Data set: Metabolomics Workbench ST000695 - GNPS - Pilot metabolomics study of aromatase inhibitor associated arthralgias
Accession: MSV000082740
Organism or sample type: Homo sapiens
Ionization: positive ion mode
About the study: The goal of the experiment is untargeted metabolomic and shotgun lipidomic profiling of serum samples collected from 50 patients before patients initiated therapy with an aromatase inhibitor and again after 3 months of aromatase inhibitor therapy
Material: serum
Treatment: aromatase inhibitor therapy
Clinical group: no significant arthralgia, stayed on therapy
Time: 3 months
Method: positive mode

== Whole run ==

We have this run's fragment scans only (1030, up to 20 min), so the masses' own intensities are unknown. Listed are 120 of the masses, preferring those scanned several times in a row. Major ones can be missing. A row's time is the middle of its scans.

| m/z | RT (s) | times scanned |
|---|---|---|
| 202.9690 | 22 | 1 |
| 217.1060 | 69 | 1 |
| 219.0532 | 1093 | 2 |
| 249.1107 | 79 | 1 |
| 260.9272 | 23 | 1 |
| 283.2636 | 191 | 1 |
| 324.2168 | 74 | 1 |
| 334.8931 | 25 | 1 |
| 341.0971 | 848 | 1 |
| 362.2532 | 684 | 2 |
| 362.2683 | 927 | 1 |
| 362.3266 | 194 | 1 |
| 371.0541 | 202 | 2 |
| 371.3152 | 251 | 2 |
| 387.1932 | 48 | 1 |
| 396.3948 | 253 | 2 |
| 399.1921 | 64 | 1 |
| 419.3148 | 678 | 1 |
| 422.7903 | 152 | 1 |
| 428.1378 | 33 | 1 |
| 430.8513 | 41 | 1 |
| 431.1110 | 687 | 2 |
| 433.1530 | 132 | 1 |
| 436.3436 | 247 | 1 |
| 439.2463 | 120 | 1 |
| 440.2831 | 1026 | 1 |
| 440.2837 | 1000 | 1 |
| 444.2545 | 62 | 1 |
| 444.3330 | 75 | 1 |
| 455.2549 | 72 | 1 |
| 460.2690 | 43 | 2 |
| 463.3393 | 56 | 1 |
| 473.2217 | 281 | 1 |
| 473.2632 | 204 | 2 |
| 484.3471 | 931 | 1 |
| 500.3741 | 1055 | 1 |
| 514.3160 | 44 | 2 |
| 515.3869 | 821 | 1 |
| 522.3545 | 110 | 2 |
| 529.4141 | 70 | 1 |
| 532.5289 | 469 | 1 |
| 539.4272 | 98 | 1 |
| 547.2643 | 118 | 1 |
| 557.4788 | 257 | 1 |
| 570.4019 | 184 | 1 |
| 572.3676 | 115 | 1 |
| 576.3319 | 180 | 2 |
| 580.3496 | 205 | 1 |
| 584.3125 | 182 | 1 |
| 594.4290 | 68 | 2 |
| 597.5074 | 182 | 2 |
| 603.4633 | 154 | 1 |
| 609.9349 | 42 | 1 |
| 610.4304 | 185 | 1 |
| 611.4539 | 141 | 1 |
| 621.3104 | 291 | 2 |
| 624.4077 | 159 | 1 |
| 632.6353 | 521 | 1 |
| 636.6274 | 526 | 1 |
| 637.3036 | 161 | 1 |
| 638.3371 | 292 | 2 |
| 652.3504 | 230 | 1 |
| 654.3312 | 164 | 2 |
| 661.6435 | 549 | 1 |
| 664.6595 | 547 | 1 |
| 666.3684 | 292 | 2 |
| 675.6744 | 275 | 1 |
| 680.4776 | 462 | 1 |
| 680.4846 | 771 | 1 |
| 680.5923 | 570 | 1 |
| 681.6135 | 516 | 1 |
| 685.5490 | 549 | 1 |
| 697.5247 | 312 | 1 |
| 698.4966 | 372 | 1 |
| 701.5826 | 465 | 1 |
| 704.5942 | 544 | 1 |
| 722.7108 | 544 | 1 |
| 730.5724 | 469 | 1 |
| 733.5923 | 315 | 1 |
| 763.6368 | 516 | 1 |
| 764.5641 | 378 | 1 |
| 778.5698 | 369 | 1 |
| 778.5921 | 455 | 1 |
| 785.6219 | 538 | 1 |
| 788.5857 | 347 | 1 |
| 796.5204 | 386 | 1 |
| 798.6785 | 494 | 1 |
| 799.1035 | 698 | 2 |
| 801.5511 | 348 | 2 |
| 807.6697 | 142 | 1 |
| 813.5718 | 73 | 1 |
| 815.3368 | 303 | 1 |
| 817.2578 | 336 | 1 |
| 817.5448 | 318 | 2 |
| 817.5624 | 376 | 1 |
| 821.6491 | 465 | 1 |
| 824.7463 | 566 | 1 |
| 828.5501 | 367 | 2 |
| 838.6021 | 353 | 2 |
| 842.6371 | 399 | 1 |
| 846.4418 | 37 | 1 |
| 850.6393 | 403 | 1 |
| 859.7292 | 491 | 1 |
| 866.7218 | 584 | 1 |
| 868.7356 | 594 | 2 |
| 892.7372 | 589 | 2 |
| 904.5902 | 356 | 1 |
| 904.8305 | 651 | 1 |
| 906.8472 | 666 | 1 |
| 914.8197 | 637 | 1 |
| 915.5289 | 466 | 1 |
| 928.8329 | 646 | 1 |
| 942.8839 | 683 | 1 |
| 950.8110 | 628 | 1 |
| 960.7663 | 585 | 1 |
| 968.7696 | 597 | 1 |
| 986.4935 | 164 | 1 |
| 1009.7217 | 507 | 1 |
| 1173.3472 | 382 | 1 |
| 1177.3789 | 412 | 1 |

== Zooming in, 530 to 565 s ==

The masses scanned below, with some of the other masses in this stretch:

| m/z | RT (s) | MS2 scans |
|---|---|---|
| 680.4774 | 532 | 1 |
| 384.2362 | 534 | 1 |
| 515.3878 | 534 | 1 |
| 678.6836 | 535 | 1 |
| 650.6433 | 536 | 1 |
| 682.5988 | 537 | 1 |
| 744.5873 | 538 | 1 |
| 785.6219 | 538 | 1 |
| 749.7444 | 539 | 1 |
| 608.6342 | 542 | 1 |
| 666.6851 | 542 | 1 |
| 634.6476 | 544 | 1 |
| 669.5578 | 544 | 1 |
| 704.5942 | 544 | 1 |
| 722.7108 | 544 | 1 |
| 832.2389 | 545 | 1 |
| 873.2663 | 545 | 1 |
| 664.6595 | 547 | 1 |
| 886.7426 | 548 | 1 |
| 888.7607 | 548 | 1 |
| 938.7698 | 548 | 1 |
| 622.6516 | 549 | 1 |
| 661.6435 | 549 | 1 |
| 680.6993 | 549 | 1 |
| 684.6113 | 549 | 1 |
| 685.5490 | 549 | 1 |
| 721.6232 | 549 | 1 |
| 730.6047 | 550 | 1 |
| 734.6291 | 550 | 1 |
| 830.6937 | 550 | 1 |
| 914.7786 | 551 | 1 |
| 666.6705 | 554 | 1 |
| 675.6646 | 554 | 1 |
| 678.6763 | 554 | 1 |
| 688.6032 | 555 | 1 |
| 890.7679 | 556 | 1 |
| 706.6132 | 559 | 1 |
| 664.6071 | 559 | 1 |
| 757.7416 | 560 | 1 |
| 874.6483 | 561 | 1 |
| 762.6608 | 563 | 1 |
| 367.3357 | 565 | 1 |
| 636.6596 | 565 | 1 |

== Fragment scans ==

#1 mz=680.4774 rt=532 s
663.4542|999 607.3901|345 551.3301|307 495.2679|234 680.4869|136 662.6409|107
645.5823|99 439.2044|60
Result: Likely Tris(2,4-di-tert-butylphenyl)phosphate, CC(C)(C)c1ccc(OP(=O)(Oc2ccc(C(C)(C)C)cc2C(C)(C)C)Oc2ccc(C(C)(C)C)cc2C(C)(C)C)c(C(C)(C)C)c1 or a close isomer (C42H63O4P, [M+NH4]+). Likely class: Organic phosphoric acids and derivatives.
Chance of each structure for C42H63O4P [M+NH4]+:
- Tris(2,4-di-tert-butylphenyl)phosphate, CC(C)(C)c1ccc(OP(=O)(Oc2ccc(C(C)(C)C)cc2C(C)(C)C)Oc2ccc(C(C)(C)C)cc2C(C)(C)C)c(C(C)(C)C)c1 0.36
- tris(3,5-ditert-butylphenyl) phosphate, CC(C)(C)c1cc(OP(=O)(Oc2cc(C(C)(C)C)cc(C(C)(C)C)c2)Oc2cc(C(C)(C)C)cc(C(C)(C)C)c2)cc(C(C)(C)C)c1 0.04
- other 0.60
Peak assignments:
- 680.4869 = C42H67NO4P+ precursor
- 663.4542 = C42H64O4P+ loss of NH3
- 607.3901 = C38H56O4P+ loss of C4H11N
- 551.3301 = C34H48O4P+ loss of C8H19N
- 495.2679 = C30H40O4P+ loss of C12H27N
- 439.2044 = C26H32O4P+

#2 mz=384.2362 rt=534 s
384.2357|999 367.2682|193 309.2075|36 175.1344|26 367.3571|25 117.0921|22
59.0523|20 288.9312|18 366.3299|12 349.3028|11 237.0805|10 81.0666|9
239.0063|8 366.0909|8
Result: The ion is C18H35NNaO6+. Another ion of the same compound would help confirm this.

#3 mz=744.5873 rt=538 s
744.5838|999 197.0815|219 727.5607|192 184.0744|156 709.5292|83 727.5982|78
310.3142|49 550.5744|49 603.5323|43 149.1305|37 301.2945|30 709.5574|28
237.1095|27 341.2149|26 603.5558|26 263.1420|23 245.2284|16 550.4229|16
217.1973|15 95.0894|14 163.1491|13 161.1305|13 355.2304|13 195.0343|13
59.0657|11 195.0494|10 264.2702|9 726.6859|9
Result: Lipid: PC O-34:2 (C42H82NO7P, [M+H]+).
Peak assignments:
- 744.5838 = C42H83NO7P+ precursor
- 727.5607 = C42H80O7P+ loss of NH3
- 709.5574 = C42H78O6P+ loss of H2O + NH3
- 550.4229 = C29H61NO6P+ loss of C13H22O
- 264.2702 = C18H34N+
- 245.2284 = C18H29+
- 197.0815 = C10H13O4+
- 184.0744 = C5H15NO4P+
- 163.1491 = C12H19+

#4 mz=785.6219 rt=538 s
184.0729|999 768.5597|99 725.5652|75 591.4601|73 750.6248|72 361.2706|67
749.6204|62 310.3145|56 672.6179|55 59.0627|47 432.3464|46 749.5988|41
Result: A weak lead: SM 39:3;O3, C44H85N2O7P, [M+H]+.
Peak assignments:
- 749.5988 = C44H82N2O5P+ loss of 2 H2O
- 725.5652 = C41H78N2O6P+ loss of C3H8O
- 432.3464 = C27H46NO3+
- 184.0729 = C5H15NO4P+

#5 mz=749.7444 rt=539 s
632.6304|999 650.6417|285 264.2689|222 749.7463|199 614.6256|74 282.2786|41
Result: Ranked ion formulas (unconfirmed): C48H97N2O3+ 0.10. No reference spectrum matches.

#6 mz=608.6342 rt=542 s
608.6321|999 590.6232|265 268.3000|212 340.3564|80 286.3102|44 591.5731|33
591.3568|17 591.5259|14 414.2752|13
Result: Ion C40H82NO2+, likely [M+H]+ of C40H81NO2; structure open. Likely class: Fatty Acyls.
Peak assignments:
- 608.6321 = C40H82NO2+ precursor
- 590.6232 = C40H80NO+ loss of H2O
- 340.3564 = C22H46NO+
- 286.3102 = C18H40NO+
- 268.3000 = C18H38N+

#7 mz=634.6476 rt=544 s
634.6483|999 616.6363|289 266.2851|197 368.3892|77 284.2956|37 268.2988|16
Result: The ion is C42H84NO2+.
Peak assignments:
- 634.6483 = C42H84NO2+ precursor
- 616.6363 = C42H82NO+ loss of H2O
- 368.3892 = C24H50NO+
- 284.2956 = C18H38NO+
- 268.2988 = C18H38N+
- 266.2851 = C18H36N+

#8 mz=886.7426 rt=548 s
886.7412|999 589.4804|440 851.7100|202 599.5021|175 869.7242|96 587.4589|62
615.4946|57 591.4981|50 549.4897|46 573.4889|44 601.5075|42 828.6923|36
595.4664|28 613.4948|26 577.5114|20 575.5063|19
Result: Precursor loses NH3 to 869.7242, H2O + NH3 to 851.7100. Formula: undetermined. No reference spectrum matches.

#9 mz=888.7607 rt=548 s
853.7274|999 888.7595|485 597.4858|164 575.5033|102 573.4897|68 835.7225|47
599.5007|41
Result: Ion C55H102NO7+, likely [M+NH4]+ of C55H98O7; structure open.
Peak assignments:
- 888.7595 = C55H102NO7+ precursor
- 853.7274 = C55H97O6+ loss of H2O + NH3
- 835.7225 = C55H95O5+ loss of 2 H2O + NH3
- 599.5007 = C39H67O4+
- 575.5033 = C37H67O4+
- 573.4897 = C37H65O4+

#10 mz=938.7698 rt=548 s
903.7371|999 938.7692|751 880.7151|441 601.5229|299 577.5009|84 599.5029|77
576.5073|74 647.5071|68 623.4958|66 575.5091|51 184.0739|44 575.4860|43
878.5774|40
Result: Tentative composition C59H102NO7+. The selected precursor is its M+2 isotope peak.

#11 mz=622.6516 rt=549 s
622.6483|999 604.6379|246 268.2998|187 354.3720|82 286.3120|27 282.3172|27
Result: Ion C41H84NO2+, likely [M+H]+ of C41H83NO2; structure open. Likely class: Fatty Acyls.
Chance of each structure for C41H83NO2 [M+H]+:
- CCCCCCCCCCCCCCCCCCCCCCC(=O)NC(C)C(O)CCCCCCCCCCCCCCC (in silico) 0.19
- other 0.81
Peak assignments:
- 622.6483 = C41H84NO2+ precursor
- 604.6379 = C41H82NO+ loss of H2O
- 354.3720 = C23H48NO+
- 286.3120 = C18H40NO+
- 282.3172 = C19H40N+
- 268.2998 = C18H38N+

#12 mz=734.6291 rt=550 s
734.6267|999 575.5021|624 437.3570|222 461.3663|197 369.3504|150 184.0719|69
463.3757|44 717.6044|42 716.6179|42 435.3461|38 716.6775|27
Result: Level 3: TG 42:3 | C45H80O6 | [M+NH4]+.
Peak assignments:
- 734.6267 = C45H84NO6+ precursor
- 717.6044 = C45H81O6+ loss of NH3
- 716.6179 = C45H82NO5+ loss of H2O
- 575.5021 = C37H67O4+ loss of C8H17NO2
- 461.3663 = C29H49O4+
- 435.3461 = C27H47O4+
- 369.3504 = C27H45+

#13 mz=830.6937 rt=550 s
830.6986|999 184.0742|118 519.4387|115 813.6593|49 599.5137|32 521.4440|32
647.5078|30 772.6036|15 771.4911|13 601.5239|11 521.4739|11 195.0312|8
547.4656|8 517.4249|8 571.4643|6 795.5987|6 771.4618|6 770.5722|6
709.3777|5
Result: ether phosphatidylcholine; PC O-40:1; C48H96NO7P; [M+H]+.
Peak assignments:
- 830.6986 = C48H97NO7P+ precursor
- 184.0742 = C5H15NO4P+

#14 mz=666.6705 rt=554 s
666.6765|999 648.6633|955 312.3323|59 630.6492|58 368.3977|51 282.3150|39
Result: Precursor loses H2O to 648.6633. Ranked ion formulas (unconfirmed): C43H88NO3+ 0.80. If right, neutral C43H87NO3, [M+H]+. Under C43H88NO3+: peaks explained: 648.6633 C43H86NO2+, 282.3150 C19H40N+. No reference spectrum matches.

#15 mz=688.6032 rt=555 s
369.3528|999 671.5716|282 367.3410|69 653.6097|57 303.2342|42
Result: [M+NH4]+ of CE 20:5, C47H74O2 (rule-based lipid annotation).
Peak assignments:
- 369.3528 = C27H45+
- 303.2342 = C20H31O2+

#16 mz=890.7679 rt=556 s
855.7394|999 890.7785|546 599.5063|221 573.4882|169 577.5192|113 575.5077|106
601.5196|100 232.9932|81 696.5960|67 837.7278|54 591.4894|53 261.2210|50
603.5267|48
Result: Tentative composition C55H102NO7+. The selected precursor is its M+2 isotope peak.

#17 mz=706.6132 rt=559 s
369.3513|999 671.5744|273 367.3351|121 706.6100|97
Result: [M+NH4]+ of CE 20:4;O, C47H76O3.
Peak assignments:
- 706.6100 = C47H80NO3+ precursor
- 671.5744 = C47H75O2+ loss of H2O + NH3
- 369.3513 = C27H45+
- 367.3351 = C27H43+

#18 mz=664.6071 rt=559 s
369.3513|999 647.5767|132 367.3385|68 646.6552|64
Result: Ion C45H78NO2+, likely [M+NH4]+ of C45H74O2; structure open. Likely class: Steroids and steroid derivatives.
Peak assignments:
- 647.5767 = C45H75O2+ loss of NH3
- 369.3513 = C27H45+
- 367.3385 = C27H43+

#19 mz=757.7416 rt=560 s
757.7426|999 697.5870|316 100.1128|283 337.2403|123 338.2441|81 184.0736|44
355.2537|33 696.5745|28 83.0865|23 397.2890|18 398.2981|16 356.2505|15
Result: Fragments with one fitting formula: 100.1128 C6H14N+, 83.0865 C6H11+. Formula: undetermined. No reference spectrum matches.

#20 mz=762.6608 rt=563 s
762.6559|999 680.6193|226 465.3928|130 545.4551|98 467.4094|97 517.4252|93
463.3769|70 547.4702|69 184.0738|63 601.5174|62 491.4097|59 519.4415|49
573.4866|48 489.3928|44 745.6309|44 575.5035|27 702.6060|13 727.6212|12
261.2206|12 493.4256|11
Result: Formula only (level 4): ion C47H88NO6+; adduct uncertain.
Peak assignments:
- 762.6559 = C47H88NO6+ precursor
- 745.6309 = C47H85O6+ loss of NH3
- 727.6212 = C47H83O5+ loss of H2O + NH3
- 702.6060 = C44H80NO5+ loss of C3H8O
- 680.6193 = C42H82NO5+ loss of C5H6O
- 601.5174 = C39H69O4+ loss of C8H19NO2
- 575.5035 = C37H67O4+ loss of C10H21NO2
- 573.4866 = C37H65O4+ loss of C10H23NO2
- 547.4702 = C35H63O4+
- 545.4551 = C35H61O4+
- 519.4415 = C33H59O4+
- 517.4252 = C33H57O4+
- 493.4256 = C31H57O4+
- 491.4097 = C31H55O4+
- 489.3928 = C31H53O4+
- 467.4094 = C29H55O4+
- 465.3928 = C29H53O4+
- 463.3769 = C29H51O4+
- 261.2206 = C18H29O+

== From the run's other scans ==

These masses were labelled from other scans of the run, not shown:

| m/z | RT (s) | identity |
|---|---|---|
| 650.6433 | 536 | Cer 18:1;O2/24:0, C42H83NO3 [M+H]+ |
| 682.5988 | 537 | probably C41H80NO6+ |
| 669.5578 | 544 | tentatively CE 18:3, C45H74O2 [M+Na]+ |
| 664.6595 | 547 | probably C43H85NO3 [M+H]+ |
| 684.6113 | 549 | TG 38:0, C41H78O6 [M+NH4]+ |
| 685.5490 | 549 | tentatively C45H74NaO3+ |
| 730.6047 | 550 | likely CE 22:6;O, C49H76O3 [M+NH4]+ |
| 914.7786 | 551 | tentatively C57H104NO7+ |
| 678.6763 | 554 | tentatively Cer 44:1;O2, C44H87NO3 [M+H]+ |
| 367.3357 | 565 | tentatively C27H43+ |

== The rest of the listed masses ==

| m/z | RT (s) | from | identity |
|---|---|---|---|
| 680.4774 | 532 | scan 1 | likely Tris(2,4-di-tert-butylphenyl)phosphate or an isomer, C42H63O4P [M+NH4]+, usually a lab contaminant |
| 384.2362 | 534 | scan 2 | probably C18H35NNaO6+ |
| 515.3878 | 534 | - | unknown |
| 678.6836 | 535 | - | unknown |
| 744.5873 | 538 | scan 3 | PC O-34:2, C42H82NO7P [M+H]+ |
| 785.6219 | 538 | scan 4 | tentatively SM 39:3;O3, C44H85N2O7P [M+H]+ |
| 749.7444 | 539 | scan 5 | unknown |
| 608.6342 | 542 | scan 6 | probably C40H81NO2 [M+H]+ |
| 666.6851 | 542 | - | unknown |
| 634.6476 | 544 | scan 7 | C42H84NO2+ |
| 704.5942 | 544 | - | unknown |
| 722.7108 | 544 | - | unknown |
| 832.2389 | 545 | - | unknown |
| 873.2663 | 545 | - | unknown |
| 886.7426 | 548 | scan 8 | unknown |
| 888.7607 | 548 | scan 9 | probably C55H98O7 [M+NH4]+ |
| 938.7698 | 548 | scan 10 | perhaps an isotope peak of C59H102NO7+ |
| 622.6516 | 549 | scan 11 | probably C41H83NO2 [M+H]+ |
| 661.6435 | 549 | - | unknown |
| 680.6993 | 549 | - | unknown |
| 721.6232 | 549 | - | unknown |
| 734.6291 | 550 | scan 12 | TG 42:3, C45H80O6 [M+NH4]+ |
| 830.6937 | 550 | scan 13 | PC O-40:1, C48H96NO7P [M+H]+ |
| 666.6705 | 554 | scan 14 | unknown |
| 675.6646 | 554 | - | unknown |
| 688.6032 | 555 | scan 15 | CE 20:5, C47H74O2 [M+NH4]+ |
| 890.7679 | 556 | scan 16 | perhaps an isotope peak of C55H102NO7+ |
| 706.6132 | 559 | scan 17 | CE 20:4;O, C47H76O3 [M+NH4]+ |
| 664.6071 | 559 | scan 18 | probably C45H74O2 [M+NH4]+ |
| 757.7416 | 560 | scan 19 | unknown |
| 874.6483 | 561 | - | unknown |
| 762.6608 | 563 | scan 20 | C47H88NO6+ |
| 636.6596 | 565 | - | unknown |